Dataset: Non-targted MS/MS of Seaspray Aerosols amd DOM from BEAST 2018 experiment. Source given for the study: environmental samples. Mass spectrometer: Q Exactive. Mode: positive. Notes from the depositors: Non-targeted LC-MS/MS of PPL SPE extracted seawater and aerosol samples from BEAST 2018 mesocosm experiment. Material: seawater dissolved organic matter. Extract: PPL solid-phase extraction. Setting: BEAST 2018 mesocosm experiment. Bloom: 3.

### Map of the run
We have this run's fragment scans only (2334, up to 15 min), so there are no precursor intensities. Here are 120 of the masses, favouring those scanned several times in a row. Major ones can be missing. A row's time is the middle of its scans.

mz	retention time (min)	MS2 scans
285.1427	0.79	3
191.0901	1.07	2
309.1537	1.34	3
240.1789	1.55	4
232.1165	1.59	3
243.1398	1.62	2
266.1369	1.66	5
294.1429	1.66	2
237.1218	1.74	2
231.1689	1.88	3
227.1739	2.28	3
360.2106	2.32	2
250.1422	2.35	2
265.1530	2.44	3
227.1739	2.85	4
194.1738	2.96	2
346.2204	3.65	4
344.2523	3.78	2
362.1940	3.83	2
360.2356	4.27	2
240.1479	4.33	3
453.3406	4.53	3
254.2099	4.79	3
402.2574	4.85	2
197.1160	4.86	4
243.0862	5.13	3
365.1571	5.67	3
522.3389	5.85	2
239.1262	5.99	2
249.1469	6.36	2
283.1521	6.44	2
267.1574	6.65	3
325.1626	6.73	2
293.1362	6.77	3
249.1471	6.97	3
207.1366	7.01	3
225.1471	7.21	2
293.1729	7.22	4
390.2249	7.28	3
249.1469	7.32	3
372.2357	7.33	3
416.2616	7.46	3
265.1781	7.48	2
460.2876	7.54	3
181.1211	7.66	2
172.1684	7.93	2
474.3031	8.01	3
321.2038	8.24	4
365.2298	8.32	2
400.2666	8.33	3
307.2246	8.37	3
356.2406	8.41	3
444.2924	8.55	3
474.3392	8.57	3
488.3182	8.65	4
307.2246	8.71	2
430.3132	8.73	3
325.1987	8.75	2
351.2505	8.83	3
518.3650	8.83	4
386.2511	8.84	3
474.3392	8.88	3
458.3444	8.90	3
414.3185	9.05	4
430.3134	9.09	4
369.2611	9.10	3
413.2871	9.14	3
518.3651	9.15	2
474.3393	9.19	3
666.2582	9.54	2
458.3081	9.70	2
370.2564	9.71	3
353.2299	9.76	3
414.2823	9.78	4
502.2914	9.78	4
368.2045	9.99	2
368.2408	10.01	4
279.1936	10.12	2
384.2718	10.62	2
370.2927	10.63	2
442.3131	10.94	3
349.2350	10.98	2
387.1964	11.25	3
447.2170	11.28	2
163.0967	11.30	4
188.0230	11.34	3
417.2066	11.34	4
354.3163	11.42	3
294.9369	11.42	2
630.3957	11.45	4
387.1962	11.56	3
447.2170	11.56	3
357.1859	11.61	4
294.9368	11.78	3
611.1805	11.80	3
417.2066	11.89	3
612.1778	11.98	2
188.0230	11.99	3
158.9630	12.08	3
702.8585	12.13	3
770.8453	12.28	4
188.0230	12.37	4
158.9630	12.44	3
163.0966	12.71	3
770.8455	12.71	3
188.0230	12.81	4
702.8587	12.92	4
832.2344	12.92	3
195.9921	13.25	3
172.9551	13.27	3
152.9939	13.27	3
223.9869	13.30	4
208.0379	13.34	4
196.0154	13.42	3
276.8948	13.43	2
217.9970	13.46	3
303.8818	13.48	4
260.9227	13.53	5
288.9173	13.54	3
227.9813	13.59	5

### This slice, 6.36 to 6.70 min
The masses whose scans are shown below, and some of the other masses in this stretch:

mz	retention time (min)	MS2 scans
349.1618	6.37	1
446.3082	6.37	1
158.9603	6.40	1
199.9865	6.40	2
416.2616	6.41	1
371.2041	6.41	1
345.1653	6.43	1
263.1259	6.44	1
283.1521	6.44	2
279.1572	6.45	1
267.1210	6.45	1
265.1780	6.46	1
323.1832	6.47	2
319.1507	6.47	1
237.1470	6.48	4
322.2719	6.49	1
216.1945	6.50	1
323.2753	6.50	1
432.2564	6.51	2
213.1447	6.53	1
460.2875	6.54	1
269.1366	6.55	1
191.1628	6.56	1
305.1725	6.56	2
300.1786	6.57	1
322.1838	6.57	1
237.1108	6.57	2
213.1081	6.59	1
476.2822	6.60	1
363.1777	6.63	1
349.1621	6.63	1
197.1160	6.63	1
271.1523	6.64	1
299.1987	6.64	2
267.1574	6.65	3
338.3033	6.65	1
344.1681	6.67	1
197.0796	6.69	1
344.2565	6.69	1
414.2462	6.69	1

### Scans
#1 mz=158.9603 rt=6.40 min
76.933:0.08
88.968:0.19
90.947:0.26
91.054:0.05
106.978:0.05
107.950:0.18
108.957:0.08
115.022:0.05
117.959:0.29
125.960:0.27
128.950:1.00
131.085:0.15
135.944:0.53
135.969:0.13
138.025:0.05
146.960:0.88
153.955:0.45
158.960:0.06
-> Likely inorganic or metal-containing ion. Estimated probability 0.80.

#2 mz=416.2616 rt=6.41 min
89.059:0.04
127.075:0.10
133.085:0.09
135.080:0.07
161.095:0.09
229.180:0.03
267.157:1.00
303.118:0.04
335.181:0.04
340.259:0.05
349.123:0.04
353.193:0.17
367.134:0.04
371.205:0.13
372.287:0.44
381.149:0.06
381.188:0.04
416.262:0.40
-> Tentative composition C21H38NO7+. The call may need more than this one scan. Estimated probability 0.55.
Assigned peaks: 89.059 C4H9O2+ | 127.075 C7H11O2+ | 133.085 C6H13O3+ | 135.080 C9H11O+ | 161.095 C11H13O+ | 267.157 C15H23O4+ loss of C6H15NO3 | 353.193 C19H29O6+ | 371.205 C19H31O7+ loss of C2H7N | 416.262 C21H38NO7+ precursor

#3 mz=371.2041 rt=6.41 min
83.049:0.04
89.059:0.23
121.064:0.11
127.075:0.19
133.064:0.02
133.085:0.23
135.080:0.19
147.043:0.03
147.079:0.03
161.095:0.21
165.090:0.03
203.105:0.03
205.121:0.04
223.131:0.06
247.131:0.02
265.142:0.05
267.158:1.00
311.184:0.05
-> Tentative composition C19H31O7+. Estimated probability 0.84.
Assigned peaks: 89.059 C4H9O2+ | 121.064 C8H9O+ | 127.075 C7H11O2+ | 133.085 C6H13O3+ | 135.080 C9H11O+ | 161.095 C11H13O+ | 223.131 C13H19O3+ loss of C6H12O4 | 265.142 C15H21O4+ loss of C4H10O3 | 267.158 C15H23O4+ loss of C4H8O3 | 311.184 C17H27O5+ loss of C2H4O2

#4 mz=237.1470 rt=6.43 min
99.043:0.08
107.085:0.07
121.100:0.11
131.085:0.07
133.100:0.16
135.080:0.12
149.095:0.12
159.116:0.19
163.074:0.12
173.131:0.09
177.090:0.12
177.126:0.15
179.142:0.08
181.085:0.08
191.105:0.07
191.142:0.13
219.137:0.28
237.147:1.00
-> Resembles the [M+H]+ spectrum of parthenolide (C=C1C(=O)OC2C1CCC(C)=CCCC1(C)OC21, m/z 249.1485); the precursor differs by -C. Ion C14H21O3+, neutral C14H20O3. The scaffold is a hypothesis.
Assigned peaks: 107.085 C8H11+ loss of C6H10O3 | 121.100 C9H13+ loss of C5H8O3 | 131.085 C10H11+ loss of C4H10O3 | 133.100 C10H13+ loss of C4H8O3 | 135.080 C9H11O+ loss of C5H10O2 | 149.095 C10H13O+ loss of C4H8O2 | 159.116 C12H15+ loss of C2H6O3 | 163.074 C10H11O2+ loss of C4H10O | 173.131 C13H17+ loss of CH2O2 + H2O | 177.090 C11H13O2+ loss of C3H8O | 177.126 C12H17O+ loss of C2H4O2 | 191.105 C12H15O2+ loss of C2H6O | 191.142 C13H19O+ loss of CH2O2 | 219.137 C14H19O2+ loss of H2O | 237.147 C14H21O3+ precursor

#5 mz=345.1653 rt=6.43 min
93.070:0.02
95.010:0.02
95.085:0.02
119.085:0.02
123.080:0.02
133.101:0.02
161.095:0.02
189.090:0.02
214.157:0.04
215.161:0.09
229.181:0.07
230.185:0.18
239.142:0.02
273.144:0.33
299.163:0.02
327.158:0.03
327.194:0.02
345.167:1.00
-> Tentative composition C18H26NaO5+.

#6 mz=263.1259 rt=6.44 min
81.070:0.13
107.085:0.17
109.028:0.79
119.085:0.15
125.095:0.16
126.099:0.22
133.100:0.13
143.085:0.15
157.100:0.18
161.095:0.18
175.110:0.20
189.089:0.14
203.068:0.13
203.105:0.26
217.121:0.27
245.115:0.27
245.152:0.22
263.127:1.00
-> Composition C15H19O4+; not identified further. Estimated probability 1.00.
Assigned peaks: 81.070 C6H9+ loss of C9H10O4 | 107.085 C8H11+ loss of C7H8O4 | 109.028 C6H5O2+ loss of C9H14O2 | 119.085 C9H11+ loss of C6H8O4 | 125.095 C8H13O+ loss of C7H6O3 | 133.100 C10H13+ loss of C5H6O4 | 143.085 C11H11+ loss of C4H8O4 | 157.100 C12H13+ loss of C3H6O4 | 161.095 C11H13O+ loss of C4H6O3 | 175.110 C12H15O+ loss of C3H4O3 | 189.089 C12H13O2+ loss of C3H6O2 | 203.068 C12H11O3+ loss of C3H8O | 203.105 C13H15O2+ loss of C2H4O2 | 217.121 C14H17O2+ loss of CH2O2 | 245.115 C15H17O3+ loss of H2O | 263.127 C15H19O4+ precursor

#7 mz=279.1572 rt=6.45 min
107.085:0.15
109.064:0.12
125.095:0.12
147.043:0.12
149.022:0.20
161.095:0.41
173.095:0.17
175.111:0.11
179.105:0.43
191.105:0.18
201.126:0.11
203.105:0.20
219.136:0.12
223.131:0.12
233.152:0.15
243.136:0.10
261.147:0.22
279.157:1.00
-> Composition C16H23O4+; not identified further. Estimated probability 1.00.
Assigned peaks: 107.085 C8H11+ loss of C8H12O4 | 109.064 C7H9O+ loss of C9H14O3 | 125.095 C8H13O+ loss of C8H10O3 | 147.043 C9H7O2+ loss of C7H16O2 | 149.022 C8H5O3+ loss of C8H18O | 161.095 C11H13O+ loss of C5H10O3 | 173.095 C12H13O+ loss of C4H10O3 | 175.111 C12H15O+ loss of C4H8O3 | 179.105 C11H15O2+ loss of C5H8O2 | 191.105 C12H15O2+ loss of C4H8O2 | 201.126 C14H17O+ loss of C2H6O3 | 203.105 C13H15O2+ loss of C3H8O2 | 219.136 C14H19O2+ loss of C2H4O2 | 223.131 C13H19O3+ loss of C3H4O | 233.152 C15H21O2+ loss of CH2O2 | 243.136 C16H19O2+ loss of 2 H2O | 261.147 C16H21O3+ loss of H2O | 279.157 C16H23O4+ precursor

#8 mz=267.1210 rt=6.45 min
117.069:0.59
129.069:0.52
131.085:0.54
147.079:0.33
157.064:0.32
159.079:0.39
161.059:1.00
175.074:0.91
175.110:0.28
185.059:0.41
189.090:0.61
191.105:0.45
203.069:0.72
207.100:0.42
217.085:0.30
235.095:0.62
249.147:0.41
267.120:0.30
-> Composition C14H19O5+; not identified further. Estimated probability 1.00.
Assigned peaks: 117.069 C9H9+ loss of C5H10O5 | 129.069 C10H9+ loss of C4H10O5 | 131.085 C10H11+ loss of C4H8O5 | 147.079 C10H11O+ loss of C4H8O4 | 157.064 C11H9O+ | 159.079 C11H11O+ loss of C3H8O4 | 161.059 C10H9O2+ loss of C4H10O3 | 175.074 C11H11O2+ loss of C3H8O3 | 175.110 C12H15O+ loss of C2H4O4 | 185.059 C12H9O2+ | 189.090 C12H13O2+ loss of C2H6O3 | 191.105 C12H15O2+ loss of C2H4O3 | 203.069 C12H11O3+ | 207.100 C12H15O3+ loss of C2H4O2 | 217.085 C13H13O3+ | 235.095 C13H15O4+ loss of CH4O | 267.120 C14H19O5+ precursor

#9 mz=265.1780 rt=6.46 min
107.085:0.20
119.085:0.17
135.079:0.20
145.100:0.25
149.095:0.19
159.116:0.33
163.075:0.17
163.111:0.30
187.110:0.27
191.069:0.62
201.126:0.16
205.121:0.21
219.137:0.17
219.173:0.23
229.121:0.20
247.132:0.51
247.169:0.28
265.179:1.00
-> Composition C16H25O3+; not identified further. This scan alone may not settle the call. Estimated probability 0.97.
Assigned peaks: 107.085 C8H11+ loss of C8H14O3 | 119.085 C9H11+ loss of C7H14O3 | 135.079 C9H11O+ loss of C7H14O2 | 145.100 C11H13+ loss of C5H12O3 | 149.095 C10H13O+ loss of C6H12O2 | 159.116 C12H15+ loss of C4H10O3 | 163.075 C10H11O2+ loss of C6H14O | 163.111 C11H15O+ loss of C5H10O2 | 187.110 C13H15O+ | 201.126 C14H17O+ | 205.121 C13H17O2+ loss of C3H8O | 219.137 C14H19O2+ loss of C2H6O | 219.173 C15H23O+ loss of CH2O2 | 247.169 C16H23O2+ loss of H2O | 265.179 C16H25O3+ precursor

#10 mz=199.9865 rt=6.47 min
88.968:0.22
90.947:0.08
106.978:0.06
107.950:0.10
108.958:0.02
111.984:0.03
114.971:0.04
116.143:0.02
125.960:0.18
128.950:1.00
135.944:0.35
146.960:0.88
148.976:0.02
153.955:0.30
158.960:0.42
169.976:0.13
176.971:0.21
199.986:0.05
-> Likely inorganic or metal-containing ion. Estimated probability 0.80.

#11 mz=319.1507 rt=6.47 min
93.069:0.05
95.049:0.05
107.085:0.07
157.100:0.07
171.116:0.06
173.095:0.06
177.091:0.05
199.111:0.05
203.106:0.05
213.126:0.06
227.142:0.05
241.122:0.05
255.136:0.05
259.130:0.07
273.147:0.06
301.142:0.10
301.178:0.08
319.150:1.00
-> Composition C18H23O5+; not identified further. This scan alone may not settle the call. Estimated probability 0.92.
Assigned peaks: 93.069 C7H9+ | 95.049 C6H7O+ | 107.085 C8H11+ | 157.100 C12H13+ loss of C6H10O5 | 171.116 C13H15+ loss of C5H8O5 | 173.095 C12H13O+ loss of C6H10O4 | 177.091 C11H13O2+ loss of C7H10O3 | 199.111 C14H15O+ loss of C4H8O4 | 203.106 C13H15O2+ loss of C5H8O3 | 213.126 C15H17O+ loss of C3H6O4 | 227.142 C16H19O+ loss of C2H4O4 | 241.122 C16H17O2+ loss of C2H6O3 | 255.136 C17H19O2+ loss of CH2O2 + H2O | 259.130 C16H19O3+ loss of C2H4O2 | 273.147 C17H21O3+ loss of CH2O2 | 301.142 C18H21O4+ loss of H2O | 319.150 C18H23O5+ precursor

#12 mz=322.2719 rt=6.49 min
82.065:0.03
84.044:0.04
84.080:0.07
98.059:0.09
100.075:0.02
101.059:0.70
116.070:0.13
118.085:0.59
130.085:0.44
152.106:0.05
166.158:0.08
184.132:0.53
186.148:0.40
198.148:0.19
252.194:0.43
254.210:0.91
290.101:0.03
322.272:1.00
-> Composition C20H36NO2+; not identified further. Estimated probability 0.95.
Assigned peaks: 84.080 C5H10N+ | 98.059 C5H8NO+ | 101.059 C5H9O2+ | 116.070 C5H10NO2+ | 118.085 C5H12NO2+ | 130.085 C6H12NO2+ loss of C14H24 | 152.106 C9H14NO+ loss of C11H22O | 166.158 C11H20N+ loss of C9H16O2 | 184.132 C10H18NO2+ loss of C10H18 | 186.148 C10H20NO2+ loss of C10H16 | 198.148 C11H20NO2+ loss of C9H16 | 252.194 C15H26NO2+ loss of C5H10 | 254.210 C15H28NO2+ loss of C5H8 | 322.272 C20H36NO2+ precursor

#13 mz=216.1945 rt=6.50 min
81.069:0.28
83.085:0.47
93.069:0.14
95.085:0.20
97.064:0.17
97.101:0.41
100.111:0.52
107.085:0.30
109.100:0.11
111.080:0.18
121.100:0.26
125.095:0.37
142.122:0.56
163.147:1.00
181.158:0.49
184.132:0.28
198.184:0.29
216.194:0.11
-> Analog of 3-hydroxylauric acid (CCCCCCCCCC(O)CC(=O)O); mass difference -0.9840, +HN -O. That gives C12H25NO2 ([M+H]+). Most simply O replaced by NH (such as acid to amide), position undetermined. The link is tentative.
Assigned peaks: 81.069 C6H9+ | 83.085 C6H11+ loss of C6H15NO2 | 93.069 C7H9+ | 95.085 C7H11+ | 97.064 C6H9O+ | 97.101 C7H13+ loss of C5H13NO2 | 107.085 C8H11+ | 109.100 C8H13+ | 111.080 C7H11O+ | 121.100 C9H13+ | 142.122 C8H16NO+ loss of C4H10O | 163.147 C12H19+ loss of 2 H2O + NH3 | 181.158 C12H21O+ loss of H2O + NH3 | 198.184 C12H24NO+ loss of H2O | 216.194 C12H26NO2+ precursor

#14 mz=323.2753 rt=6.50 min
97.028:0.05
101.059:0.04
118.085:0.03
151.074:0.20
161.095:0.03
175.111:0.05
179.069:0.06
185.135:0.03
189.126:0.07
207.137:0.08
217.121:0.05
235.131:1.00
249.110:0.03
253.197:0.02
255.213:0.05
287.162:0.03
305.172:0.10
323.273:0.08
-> Composition C20H36NO2+; not identified further. The selected precursor is its M+1 isotope peak.

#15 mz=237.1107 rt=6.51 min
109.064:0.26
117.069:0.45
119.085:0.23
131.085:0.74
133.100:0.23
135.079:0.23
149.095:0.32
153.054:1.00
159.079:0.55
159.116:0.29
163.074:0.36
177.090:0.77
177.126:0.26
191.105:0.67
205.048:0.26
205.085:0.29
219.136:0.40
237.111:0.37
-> Composition C13H17O4+; not identified further. Estimated probability 1.00.
Assigned peaks: 109.064 C7H9O+ loss of C6H8O3 | 117.069 C9H9+ loss of C4H8O4 | 119.085 C9H11+ loss of C4H6O4 | 131.085 C10H11+ loss of C3H6O4 | 133.100 C10H13+ loss of C3H4O4 | 135.079 C9H11O+ loss of C4H6O3 | 149.095 C10H13O+ loss of C3H4O3 | 153.054 C8H9O3+ loss of C5H8O | 159.079 C11H11O+ loss of C2H6O3 | 159.116 C12H15+ loss of CH2O4 | 163.074 C10H11O2+ loss of C3H6O2 | 177.090 C11H13O2+ loss of C2H4O2 | 191.105 C12H15O2+ loss of CH2O2 | 205.085 C12H13O3+ loss of CH4O | 237.111 C13H17O4+ precursor

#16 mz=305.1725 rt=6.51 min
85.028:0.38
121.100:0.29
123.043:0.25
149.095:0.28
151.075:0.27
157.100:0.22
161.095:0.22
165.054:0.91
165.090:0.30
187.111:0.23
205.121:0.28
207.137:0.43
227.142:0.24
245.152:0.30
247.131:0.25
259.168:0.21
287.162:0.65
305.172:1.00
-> Composition C18H25O4+; not identified further. Estimated probability 0.98.
Assigned peaks: 85.028 C4H5O2+ | 121.100 C9H13+ loss of C9H12O4 | 123.043 C7H7O2+ loss of C11H18O2 | 149.095 C10H13O+ loss of C8H12O3 | 151.075 C9H11O2+ loss of C9H14O2 | 157.100 C12H13+ loss of C6H12O4 | 161.095 C11H13O+ loss of C7H12O3 | 165.054 C9H9O3+ loss of C9H16O | 165.090 C10H13O2+ loss of C8H12O2 | 187.111 C13H15O+ loss of C5H10O3 | 205.121 C13H17O2+ loss of C5H8O2 | 207.137 C13H19O2+ loss of C5H6O2 | 227.142 C16H19O+ loss of C2H6O3 | 245.152 C16H21O2+ loss of C2H4O2 | 247.131 C15H19O3+ loss of C3H6O | 259.168 C17H23O2+ loss of CH2O2 | 287.162 C18H23O3+ loss of H2O | 305.172 C18H25O4+ precursor

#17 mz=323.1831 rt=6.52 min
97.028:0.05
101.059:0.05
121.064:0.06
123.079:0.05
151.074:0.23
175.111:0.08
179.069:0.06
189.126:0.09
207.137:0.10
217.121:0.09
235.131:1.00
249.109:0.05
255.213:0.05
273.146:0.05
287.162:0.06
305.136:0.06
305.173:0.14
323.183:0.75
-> Composition C18H27O5+; not identified further. Estimated probability 1.00.
Assigned peaks: 97.028 C5H5O2+ | 101.059 C5H9O2+ | 121.064 C8H9O+ | 123.079 C8H11O+ | 151.074 C9H11O2+ loss of C9H16O3 | 175.111 C12H15O+ loss of C6H12O4 | 179.069 C10H11O3+ loss of C8H16O2 | 189.126 C13H17O+ loss of C5H10O4 | 207.137 C13H19O2+ loss of C5H8O3 | 217.121 C14H17O2+ loss of C4H10O3 | 235.131 C14H19O3+ loss of C4H8O2 | 273.146 C17H21O3+ | 287.162 C18H23O3+ loss of 2 H2O | 305.173 C18H25O4+ loss of H2O | 323.183 C18H27O5+ precursor

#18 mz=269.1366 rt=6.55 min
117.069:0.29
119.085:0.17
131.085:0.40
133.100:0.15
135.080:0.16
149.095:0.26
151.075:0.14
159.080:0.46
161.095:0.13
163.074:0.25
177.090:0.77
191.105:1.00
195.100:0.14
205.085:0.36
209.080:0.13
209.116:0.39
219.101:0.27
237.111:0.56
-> Ion C14H21O5+, likely [M+H]+ of C14H20O5; structure open. Estimated probability 0.96.
Assigned peaks: 117.069 C9H9+ loss of C5H12O5 | 119.085 C9H11+ loss of C5H10O5 | 131.085 C10H11+ loss of C4H10O5 | 133.100 C10H13+ loss of C4H8O5 | 135.080 C9H11O+ loss of C5H10O4 | 149.095 C10H13O+ loss of C4H8O4 | 151.075 C9H11O2+ loss of C5H10O3 | 159.080 C11H11O+ | 161.095 C11H13O+ loss of C3H8O4 | 163.074 C10H11O2+ loss of C4H10O3 | 177.090 C11H13O2+ loss of C3H8O3 | 191.105 C12H15O2+ loss of C2H6O3 | 195.100 C11H15O3+ loss of C3H6O2 | 205.085 C12H13O3+ | 209.080 C11H13O4+ loss of C3H8O | 209.116 C12H17O3+ loss of C2H4O2 | 219.101 C13H15O3+ | 237.111 C13H17O4+ loss of CH4O

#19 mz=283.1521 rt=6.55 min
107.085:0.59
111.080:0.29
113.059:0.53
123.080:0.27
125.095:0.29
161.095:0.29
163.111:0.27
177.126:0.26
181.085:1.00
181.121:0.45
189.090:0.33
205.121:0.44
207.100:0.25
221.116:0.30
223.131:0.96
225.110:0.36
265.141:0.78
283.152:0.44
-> Composition C15H23O5+; not identified further. Estimated probability 1.00.
Assigned peaks: 107.085 C8H11+ loss of C7H12O5 | 111.080 C7H11O+ loss of C8H12O4 | 113.059 C6H9O2+ loss of C9H14O3 | 123.080 C8H11O+ loss of C7H12O4 | 125.095 C8H13O+ loss of C7H10O4 | 161.095 C11H13O+ loss of C4H10O4 | 163.111 C11H15O+ loss of C4H8O4 | 177.126 C12H17O+ loss of C3H6O4 | 181.085 C10H13O3+ loss of C5H10O2 | 181.121 C11H17O2+ loss of C4H6O3 | 189.090 C12H13O2+ | 205.121 C13H17O2+ loss of C2H6O3 | 207.100 C12H15O3+ loss of C3H8O2 | 221.116 C13H17O3+ loss of C2H6O2 | 223.131 C13H19O3+ loss of C2H4O2 | 225.110 C12H17O4+ loss of C3H6O | 265.141 C15H21O4+ loss of H2O | 283.152 C15H23O5+ precursor

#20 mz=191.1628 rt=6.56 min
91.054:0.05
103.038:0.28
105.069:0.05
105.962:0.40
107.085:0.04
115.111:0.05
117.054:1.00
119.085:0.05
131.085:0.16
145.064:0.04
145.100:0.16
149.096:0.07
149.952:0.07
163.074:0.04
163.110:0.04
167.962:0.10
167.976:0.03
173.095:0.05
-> Tentative composition C10H23O3+. The call may need more than this one scan. Much of the strong signal is not assigned to this ion.

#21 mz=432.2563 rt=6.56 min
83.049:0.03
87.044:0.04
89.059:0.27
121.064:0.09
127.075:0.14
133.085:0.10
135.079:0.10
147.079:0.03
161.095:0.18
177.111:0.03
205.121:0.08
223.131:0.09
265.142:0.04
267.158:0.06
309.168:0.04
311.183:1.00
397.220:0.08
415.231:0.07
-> Ion C21H38NO8+, likely [M+NH4]+ of C21H34O8; structure open. Estimated probability 0.97.
Assigned peaks: 89.059 C4H9O2+ | 121.064 C8H9O+ | 127.075 C7H11O2+ | 133.085 C6H13O3+ | 135.079 C9H11O+ | 161.095 C11H13O+ | 205.121 C13H17O2+ | 223.131 C13H19O3+ | 267.158 C15H23O4+ loss of C6H15NO4 | 311.183 C17H27O5+ loss of C4H11NO3 | 397.220 C21H33O7+ loss of H2O + NH3 | 415.231 C21H35O8+ loss of NH3

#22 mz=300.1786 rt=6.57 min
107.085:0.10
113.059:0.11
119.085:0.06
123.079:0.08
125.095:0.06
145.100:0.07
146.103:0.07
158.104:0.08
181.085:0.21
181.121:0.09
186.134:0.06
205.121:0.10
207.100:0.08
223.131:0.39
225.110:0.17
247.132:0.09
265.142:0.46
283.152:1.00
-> Ion C15H26NO5+, likely [M+NH4]+ of C15H22O5; structure open. Estimated probability 0.96.
Assigned peaks: 107.085 C8H11+ loss of C7H15NO5 | 113.059 C6H9O2+ loss of C9H17NO3 | 119.085 C9H11+ loss of C6H15NO5 | 123.079 C8H11O+ loss of C7H15NO4 | 125.095 C8H13O+ loss of C7H13NO4 | 145.100 C11H13+ | 181.085 C10H13O3+ loss of C5H13NO2 | 181.121 C11H17O2+ loss of C4H9NO3 | 205.121 C13H17O2+ | 207.100 C12H15O3+ | 223.131 C13H19O3+ loss of C2H7NO2 | 225.110 C12H17O4+ loss of C3H9NO | 247.132 C15H19O3+ loss of 2 H2O + NH3 | 265.142 C15H21O4+ loss of H2O + NH3 | 283.152 C15H23O5+ loss of NH3

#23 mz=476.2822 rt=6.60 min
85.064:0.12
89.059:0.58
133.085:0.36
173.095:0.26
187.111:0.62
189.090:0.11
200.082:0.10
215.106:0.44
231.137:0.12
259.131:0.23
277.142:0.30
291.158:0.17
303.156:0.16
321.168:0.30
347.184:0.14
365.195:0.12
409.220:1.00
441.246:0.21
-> Tentative composition C23H42NO9+. Estimated probability 0.57.
Assigned peaks: 85.064 C5H9O+ | 89.059 C4H9O2+ | 133.085 C6H13O3+ | 173.095 C12H13O+ | 187.111 C13H15O+ | 189.090 C12H13O2+ | 200.082 C13H12O2+• | 215.106 C14H15O2+ | 231.137 C15H19O2+ | 259.131 C16H19O3+ | 409.220 C22H33O7+ | 441.246 C23H37O8+ loss of H2O + NH3
Ranked candidates for C23H38O9 [M+NH4]+: CCC(C)C(=O)OC1CC(O)C(O)C2C=C(O)C(C)C(CCC(O)CC(O)CC(=O)O)C12: 0.04 | CCC(C)C(=O)OC1CC(O)C=C2C(O)C(O)C(C)C(CCC(O)CC(O)CC(=O)O)C21: 0.04 | CCC(C)C(=O)OC1CC(O)C(O)C2=CC(O)C(C)C(CCC(O)CC(O)CC(=O)O)C21: 0.03 | none of these: 0.89

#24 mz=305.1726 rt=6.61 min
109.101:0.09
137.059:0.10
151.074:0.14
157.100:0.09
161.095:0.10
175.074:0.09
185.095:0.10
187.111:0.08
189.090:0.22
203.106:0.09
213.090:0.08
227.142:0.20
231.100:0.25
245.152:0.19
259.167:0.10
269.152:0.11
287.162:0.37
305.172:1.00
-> Composition C18H25O4+; not identified further. Estimated probability 1.00.
Assigned peaks: 109.101 C8H13+ loss of C10H12O4 | 137.059 C8H9O2+ loss of C10H16O2 | 151.074 C9H11O2+ loss of C9H14O2 | 157.100 C12H13+ loss of C6H12O4 | 161.095 C11H13O+ loss of C7H12O3 | 175.074 C11H11O2+ loss of C7H14O2 | 185.095 C13H13O+ loss of C5H12O3 | 187.111 C13H15O+ loss of C5H10O3 | 189.090 C12H13O2+ loss of C6H12O2 | 203.106 C13H15O2+ loss of C5H10O2 | 227.142 C16H19O+ loss of C2H6O3 | 231.100 C14H15O3+ loss of C4H10O | 245.152 C16H21O2+ loss of C2H4O2 | 259.167 C17H23O2+ loss of CH2O2 | 269.152 C18H21O2+ loss of 2 H2O | 287.162 C18H23O3+ loss of H2O | 305.172 C18H25O4+ precursor

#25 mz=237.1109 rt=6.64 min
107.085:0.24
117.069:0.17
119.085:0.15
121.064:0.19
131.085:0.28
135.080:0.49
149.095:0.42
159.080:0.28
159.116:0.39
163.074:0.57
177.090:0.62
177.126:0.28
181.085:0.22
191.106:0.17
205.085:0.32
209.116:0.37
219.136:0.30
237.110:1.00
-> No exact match. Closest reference: artemisinin, CC1CCC2C(C)C(=O)OC3OC4(C)CCC1C32OO4 ([M+H-H2O]+ 265.1434), shifted by -28.0313 (-C2H4). That gives C13H17O4+. The link is tentative.
Assigned peaks: 107.085 C8H11+ loss of C5H6O4 | 117.069 C9H9+ loss of C4H8O4 | 119.085 C9H11+ loss of C4H6O4 | 121.064 C8H9O+ loss of C5H8O3 | 131.085 C10H11+ loss of C3H6O4 | 135.080 C9H11O+ loss of C4H6O3 | 149.095 C10H13O+ loss of C3H4O3 | 159.080 C11H11O+ loss of C2H6O3 | 159.116 C12H15+ loss of CH2O4 | 163.074 C10H11O2+ loss of C3H6O2 | 177.090 C11H13O2+ loss of C2H4O2 | 191.106 C12H15O2+ loss of CH2O2 | 209.116 C12H17O3+ loss of CO | 237.110 C13H17O4+ precursor

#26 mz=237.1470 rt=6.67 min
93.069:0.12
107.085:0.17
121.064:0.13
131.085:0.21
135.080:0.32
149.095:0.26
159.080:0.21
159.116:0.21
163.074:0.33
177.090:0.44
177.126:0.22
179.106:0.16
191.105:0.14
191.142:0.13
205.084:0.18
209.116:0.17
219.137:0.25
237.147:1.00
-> Composition C14H21O3+; not identified further. Estimated probability 1.00.
Assigned peaks: 93.069 C7H9+ loss of C7H12O3 | 107.085 C8H11+ loss of C6H10O3 | 121.064 C8H9O+ loss of C6H12O2 | 131.085 C10H11+ loss of C4H10O3 | 135.080 C9H11O+ loss of C5H10O2 | 149.095 C10H13O+ loss of C4H8O2 | 159.080 C11H11O+ | 159.116 C12H15+ loss of C2H6O3 | 163.074 C10H11O2+ loss of C4H10O | 177.090 C11H13O2+ loss of C3H8O | 177.126 C12H17O+ loss of C2H4O2 | 179.106 C11H15O2+ loss of C3H6O | 191.105 C12H15O2+ loss of C2H6O | 191.142 C13H19O+ loss of CH2O2 | 209.116 C12H17O3+ loss of C2H4 | 219.137 C14H19O2+ loss of H2O | 237.147 C14H21O3+ precursor

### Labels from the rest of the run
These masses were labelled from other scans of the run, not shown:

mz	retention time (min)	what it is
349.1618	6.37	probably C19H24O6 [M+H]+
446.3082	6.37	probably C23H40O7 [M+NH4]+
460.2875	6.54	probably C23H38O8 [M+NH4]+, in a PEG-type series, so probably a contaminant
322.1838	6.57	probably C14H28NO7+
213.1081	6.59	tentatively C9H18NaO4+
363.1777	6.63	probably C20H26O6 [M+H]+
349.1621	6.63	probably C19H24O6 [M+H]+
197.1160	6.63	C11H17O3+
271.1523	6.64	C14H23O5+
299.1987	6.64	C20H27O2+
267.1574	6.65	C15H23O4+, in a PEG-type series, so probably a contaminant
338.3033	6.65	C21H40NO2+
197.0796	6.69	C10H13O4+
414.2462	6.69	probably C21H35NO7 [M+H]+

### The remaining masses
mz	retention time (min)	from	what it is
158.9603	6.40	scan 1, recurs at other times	probably an inorganic or metal-containing ion (perhaps background, or a peak's tail)
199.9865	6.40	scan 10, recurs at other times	probably an inorganic or metal-containing ion (perhaps background, or a peak's tail)
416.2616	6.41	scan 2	tentatively C21H38NO7+, in a PEG-type series, so probably a contaminant
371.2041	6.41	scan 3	tentatively C19H31O7+
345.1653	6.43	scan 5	tentatively C18H26NaO5+
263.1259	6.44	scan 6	C15H19O4+
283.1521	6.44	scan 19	C15H23O5+
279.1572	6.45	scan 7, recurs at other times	C16H23O4+ (perhaps background, or a peak's tail)
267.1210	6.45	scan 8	C14H19O5+
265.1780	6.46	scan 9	probably C16H25O3+
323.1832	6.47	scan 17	C18H27O5+
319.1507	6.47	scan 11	probably C18H23O5+
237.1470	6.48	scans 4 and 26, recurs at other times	probably C14H20O3 [M+H]+ (perhaps background, or a peak's tail)
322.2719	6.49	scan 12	C20H36NO2+
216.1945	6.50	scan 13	probably C12H25NO2 [M+H]+
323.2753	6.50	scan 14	perhaps an isotope peak of C20H36NO2+
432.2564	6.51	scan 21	probably C21H34O8 [M+NH4]+
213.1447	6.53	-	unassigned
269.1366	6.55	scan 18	probably C14H20O5 [M+H]+
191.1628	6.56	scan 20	tentatively C10H23O3+ (the spectrum may be mixed)
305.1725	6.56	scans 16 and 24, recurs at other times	C18H25O4+ (perhaps background, or a peak's tail)
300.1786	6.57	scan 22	probably C15H22O5 [M+NH4]+
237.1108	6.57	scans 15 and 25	C13H17O4+
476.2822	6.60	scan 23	tentatively C23H42NO9+
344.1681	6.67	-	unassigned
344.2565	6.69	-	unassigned